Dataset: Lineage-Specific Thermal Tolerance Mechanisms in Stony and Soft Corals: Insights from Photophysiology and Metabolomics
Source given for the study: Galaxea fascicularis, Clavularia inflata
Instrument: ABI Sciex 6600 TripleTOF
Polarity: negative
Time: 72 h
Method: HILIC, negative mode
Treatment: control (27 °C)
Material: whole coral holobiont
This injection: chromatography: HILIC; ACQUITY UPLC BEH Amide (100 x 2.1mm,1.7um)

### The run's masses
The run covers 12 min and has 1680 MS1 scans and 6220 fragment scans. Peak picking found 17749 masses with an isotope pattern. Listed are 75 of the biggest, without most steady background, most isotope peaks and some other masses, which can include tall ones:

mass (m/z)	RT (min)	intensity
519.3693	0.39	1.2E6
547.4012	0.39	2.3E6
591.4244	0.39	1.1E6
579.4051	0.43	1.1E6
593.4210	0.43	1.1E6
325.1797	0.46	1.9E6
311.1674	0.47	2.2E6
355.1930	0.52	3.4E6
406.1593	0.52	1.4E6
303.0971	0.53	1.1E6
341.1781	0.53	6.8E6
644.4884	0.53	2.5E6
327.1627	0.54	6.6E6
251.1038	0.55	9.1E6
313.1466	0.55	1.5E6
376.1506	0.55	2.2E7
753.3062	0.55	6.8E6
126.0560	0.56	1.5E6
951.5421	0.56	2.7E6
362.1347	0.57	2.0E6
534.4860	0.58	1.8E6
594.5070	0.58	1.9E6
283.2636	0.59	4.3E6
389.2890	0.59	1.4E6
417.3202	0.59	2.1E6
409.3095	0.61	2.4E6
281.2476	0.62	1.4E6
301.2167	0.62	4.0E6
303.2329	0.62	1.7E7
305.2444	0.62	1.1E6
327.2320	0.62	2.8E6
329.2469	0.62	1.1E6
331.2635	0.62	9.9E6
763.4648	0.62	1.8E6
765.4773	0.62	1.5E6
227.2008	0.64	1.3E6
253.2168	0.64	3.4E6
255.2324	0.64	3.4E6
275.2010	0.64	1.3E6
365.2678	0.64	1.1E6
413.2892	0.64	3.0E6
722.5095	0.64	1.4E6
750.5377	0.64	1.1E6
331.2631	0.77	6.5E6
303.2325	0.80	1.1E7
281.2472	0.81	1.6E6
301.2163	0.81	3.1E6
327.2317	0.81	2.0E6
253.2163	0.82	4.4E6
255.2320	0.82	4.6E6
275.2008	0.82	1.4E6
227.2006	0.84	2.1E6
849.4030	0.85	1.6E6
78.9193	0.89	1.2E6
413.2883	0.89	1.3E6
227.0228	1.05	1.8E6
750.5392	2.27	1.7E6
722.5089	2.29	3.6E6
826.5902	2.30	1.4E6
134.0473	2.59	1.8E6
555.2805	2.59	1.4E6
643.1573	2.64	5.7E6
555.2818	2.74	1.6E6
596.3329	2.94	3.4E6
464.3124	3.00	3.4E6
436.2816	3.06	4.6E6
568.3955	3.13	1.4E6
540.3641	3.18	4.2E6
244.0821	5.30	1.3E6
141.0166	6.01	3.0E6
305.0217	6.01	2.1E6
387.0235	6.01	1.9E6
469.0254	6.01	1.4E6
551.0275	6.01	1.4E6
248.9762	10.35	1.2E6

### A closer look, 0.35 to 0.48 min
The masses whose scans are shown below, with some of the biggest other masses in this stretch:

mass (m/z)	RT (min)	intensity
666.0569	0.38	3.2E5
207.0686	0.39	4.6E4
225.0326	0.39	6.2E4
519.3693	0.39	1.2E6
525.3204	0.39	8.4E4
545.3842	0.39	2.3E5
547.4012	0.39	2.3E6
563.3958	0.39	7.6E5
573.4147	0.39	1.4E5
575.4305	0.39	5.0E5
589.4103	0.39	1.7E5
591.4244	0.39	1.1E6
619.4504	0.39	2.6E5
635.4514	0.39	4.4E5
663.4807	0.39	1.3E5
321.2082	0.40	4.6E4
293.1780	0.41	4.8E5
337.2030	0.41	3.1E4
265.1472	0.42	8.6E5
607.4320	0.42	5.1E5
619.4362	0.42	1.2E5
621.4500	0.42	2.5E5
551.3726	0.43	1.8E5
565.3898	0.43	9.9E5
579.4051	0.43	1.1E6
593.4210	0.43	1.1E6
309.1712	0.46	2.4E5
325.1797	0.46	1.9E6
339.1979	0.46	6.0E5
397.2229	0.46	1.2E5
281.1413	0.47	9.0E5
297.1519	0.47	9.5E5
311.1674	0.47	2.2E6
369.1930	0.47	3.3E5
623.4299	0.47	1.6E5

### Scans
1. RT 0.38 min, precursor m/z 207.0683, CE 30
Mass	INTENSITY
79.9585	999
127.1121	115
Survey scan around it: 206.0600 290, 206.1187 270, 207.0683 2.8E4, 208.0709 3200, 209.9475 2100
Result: C8H15O4S-; most likely C8H16O4S as [M-H]-. No structure assigned. Confidence 0.94.
Annotated peaks:
- 127.1121 C8H15O- loss of SO3

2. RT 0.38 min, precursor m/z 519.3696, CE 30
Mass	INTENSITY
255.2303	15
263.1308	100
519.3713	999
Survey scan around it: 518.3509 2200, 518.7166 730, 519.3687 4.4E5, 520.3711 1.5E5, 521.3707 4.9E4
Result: The ion is C31H51O6-. This scan alone may not settle the call. Confidence 0.95.
Annotated peaks:
- 255.2303 C16H31O2-
- 263.1308 C15H19O4-
- 519.3713 precursor

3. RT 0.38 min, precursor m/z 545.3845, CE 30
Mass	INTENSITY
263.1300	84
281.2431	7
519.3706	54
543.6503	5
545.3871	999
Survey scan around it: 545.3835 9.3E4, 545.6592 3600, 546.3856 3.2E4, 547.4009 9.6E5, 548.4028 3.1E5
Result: Tentative composition C33H53O6-. This scan alone may not settle the call. Confidence 0.80.
Annotated peaks:
- 263.1300 C15H19O4-
- 519.3706 C31H51O6- loss of C2H2
- 545.3871 precursor

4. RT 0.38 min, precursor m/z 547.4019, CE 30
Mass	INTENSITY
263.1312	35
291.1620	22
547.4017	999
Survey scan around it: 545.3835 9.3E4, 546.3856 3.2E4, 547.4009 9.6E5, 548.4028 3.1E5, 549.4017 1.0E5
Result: Tentative composition C33H55O6-. This scan alone may not settle the call. Confidence 0.83.
Annotated peaks:
- 263.1312 C15H19O4-
- 291.1620 C17H23O4-
- 547.4017 precursor

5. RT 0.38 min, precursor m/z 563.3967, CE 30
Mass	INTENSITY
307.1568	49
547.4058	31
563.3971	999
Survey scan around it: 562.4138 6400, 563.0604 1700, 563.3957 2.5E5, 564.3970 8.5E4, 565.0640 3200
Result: Tentative composition C33H55O7-. Another ion of the same compound would help confirm this. Confidence 0.63.
Annotated peaks:
- 307.1568 C17H23O5-
- 563.3971 precursor

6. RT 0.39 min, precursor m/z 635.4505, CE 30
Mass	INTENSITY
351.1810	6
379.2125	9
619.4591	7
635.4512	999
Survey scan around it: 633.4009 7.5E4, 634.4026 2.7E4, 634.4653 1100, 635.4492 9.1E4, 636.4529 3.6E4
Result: Tentative composition C37H63O8-. This scan alone may not settle the call. Confidence 0.82.
Ranked candidates for C35H60O6 [M+CH3COO]-:
- Daucosterol, CCC(CCC(C)C1CCC2C3CC=C4CC(OC5OC(CO)C(O)C(O)C5O)CCC4(C)C3CCC12C)C(C)C 25%
- something else 75%
Annotated peaks:
- 351.1810 C19H27O6-
- 379.2125 C21H31O6-
- 635.4512 precursor

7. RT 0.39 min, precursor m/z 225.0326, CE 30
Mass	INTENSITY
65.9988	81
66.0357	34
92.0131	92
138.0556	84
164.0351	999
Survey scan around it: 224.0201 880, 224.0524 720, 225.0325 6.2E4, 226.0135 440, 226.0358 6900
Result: Tentative composition C9H9N2O3S-. Confidence 0.53.
Ranked candidates for C9H10N2O3S [M-H]-:
- N-(2-amino-2-sulfanylideneethyl)-2,6-dihydroxybenzamide, NC(=S)CNC(=O)c1c(O)cccc1O 7%
- N-(2-amino-2-sulfanylideneethyl)-2,5-dihydroxybenzamide, NC(=S)CNC(=O)c1cc(O)ccc1O 4%
- something else 89%
Annotated peaks:
- 65.9988 C3NO- loss of C6H9NO2S
- 138.0556 C7H8NO2- loss of C2HNOS
- 164.0351 C8H6NO3- loss of CH3NS

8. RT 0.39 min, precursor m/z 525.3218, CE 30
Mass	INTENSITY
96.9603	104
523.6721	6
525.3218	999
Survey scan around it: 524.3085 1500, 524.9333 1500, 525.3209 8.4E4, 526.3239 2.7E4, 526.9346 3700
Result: C29H49O6S-; most likely C27H46O4S as [M+CH3COO]-. No structure assigned. Another ion of the same compound would help confirm this. Confidence 0.72.
Annotated peaks:
- 96.9603 HO4S-
- 525.3218 precursor

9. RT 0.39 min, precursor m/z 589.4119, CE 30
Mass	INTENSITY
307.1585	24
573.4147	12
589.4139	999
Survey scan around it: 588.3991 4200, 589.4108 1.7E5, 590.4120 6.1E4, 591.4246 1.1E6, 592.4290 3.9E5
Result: Tentative composition C35H57O7-. This scan alone may not settle the call.

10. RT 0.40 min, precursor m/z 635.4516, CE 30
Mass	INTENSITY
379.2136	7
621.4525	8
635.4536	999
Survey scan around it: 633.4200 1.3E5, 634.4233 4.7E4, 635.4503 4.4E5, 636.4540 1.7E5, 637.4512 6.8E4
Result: Tentative composition C37H63O8-. This scan alone may not settle the call.

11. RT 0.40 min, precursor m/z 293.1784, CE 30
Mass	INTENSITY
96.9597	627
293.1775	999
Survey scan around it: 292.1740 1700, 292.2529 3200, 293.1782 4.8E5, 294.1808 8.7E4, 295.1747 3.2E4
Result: C14H29O4S-; most likely C14H30O4S as [M-H]-. No structure assigned. Confidence 0.98.
Annotated peaks:
- 96.9597 HO4S- loss of C14H28
- 293.1775 precursor

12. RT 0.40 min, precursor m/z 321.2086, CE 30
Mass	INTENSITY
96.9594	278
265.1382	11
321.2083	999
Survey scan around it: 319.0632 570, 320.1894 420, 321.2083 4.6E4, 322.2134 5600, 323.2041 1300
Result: C16H33O4S-; most likely C16H34O4S as [M-H]-. No structure assigned. Confidence 0.91.
Ranked candidates for C16H34O4S [M-H]-:
- Hexadecyl sulfate, CCCCCCCCCCCCCCCCOS(=O)(=O)O 42%
- 2-hexyldecyl hydrogen sulfate, CCCCCCCCC(CCCCCC)COS(=O)(=O)O 8%
- hexadecan-2-yl hydrogen sulfate, CCCCCCCCCCCCCCC(C)OS(=O)(=O)O 7%
- 7-methylpentadecyl hydrogen sulfate, CCCCCCCCC(C)CCCCCCOS(=O)(=O)O 6%
- hexadecan-8-yl hydrogen sulfate, CCCCCCCCC(CCCCCCC)OS(=O)(=O)O 4%
- something else 33%
Annotated peaks:
- 96.9594 HO4S-
- 321.2083 precursor

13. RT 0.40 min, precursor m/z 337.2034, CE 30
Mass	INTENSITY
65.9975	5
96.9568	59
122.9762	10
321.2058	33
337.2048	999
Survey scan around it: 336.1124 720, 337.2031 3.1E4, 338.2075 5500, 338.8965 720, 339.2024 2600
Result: Tentative composition C16H33O5S-. Another ion of the same compound would help confirm this.

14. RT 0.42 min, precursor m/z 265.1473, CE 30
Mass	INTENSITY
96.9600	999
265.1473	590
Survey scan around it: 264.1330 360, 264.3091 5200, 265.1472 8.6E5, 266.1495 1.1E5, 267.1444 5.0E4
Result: Likely Dodecyl sulfate, CCCCCCCCCCCCOS(=O)(=O)O or a close isomer (C12H26O4S, [M-H]-). Confidence 0.81.
Annotated peaks:
- 96.9600 HO4S- loss of C12H24
- 265.1473 precursor

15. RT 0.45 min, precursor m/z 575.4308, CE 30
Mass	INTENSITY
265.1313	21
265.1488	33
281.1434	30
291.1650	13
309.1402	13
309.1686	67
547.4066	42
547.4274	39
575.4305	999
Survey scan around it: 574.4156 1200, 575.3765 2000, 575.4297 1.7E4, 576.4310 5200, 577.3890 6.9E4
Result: Tentative composition C35H59O6-. This scan alone may not settle the call.

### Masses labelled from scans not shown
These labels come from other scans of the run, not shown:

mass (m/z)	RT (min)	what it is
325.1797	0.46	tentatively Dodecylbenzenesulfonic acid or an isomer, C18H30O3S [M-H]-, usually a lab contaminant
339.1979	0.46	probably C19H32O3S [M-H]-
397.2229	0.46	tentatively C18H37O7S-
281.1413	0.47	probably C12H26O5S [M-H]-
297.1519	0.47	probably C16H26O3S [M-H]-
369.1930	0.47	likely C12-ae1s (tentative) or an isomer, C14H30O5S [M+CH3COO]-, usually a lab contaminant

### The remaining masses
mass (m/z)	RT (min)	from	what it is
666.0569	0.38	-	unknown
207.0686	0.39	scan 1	probably C8H16O4S [M-H]-
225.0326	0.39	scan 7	tentatively C9H9N2O3S-
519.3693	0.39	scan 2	probably C31H51O6-
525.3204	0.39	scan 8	probably C27H46O4S [M+CH3COO]-
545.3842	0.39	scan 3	tentatively C33H53O6-
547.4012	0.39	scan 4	tentatively C33H55O6-
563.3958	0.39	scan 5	tentatively C33H55O7-
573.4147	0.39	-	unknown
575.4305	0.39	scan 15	tentatively C35H59O6-
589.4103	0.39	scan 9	tentatively C35H57O7-
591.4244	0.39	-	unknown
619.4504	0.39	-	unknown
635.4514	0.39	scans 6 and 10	tentatively C37H63O8-
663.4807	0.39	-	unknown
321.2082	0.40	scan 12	probably C16H34O4S [M-H]-
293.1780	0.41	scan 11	probably C14H30O4S [M-H]-
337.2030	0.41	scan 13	tentatively C16H33O5S-
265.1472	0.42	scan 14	likely Dodecyl sulfate or an isomer, C12H26O4S [M-H]-, usually a lab contaminant
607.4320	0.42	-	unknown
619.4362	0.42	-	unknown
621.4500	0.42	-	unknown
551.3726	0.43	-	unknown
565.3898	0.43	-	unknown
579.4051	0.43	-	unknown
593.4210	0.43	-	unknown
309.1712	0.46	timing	probably [M-H]- of the molecule that gives 369.1930 (likely C12-ae1s (tentative) or an isomer), usually a lab contaminant
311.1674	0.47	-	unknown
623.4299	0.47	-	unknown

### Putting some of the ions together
- At 0.47 min, 2 masses probably come from one molecule, likely C12-ae1s (tentative) or an isomer (C14H30O5S), usually a lab contaminant: 369.1930 [M+CH3COO]- and 309.1712 [M-H]-.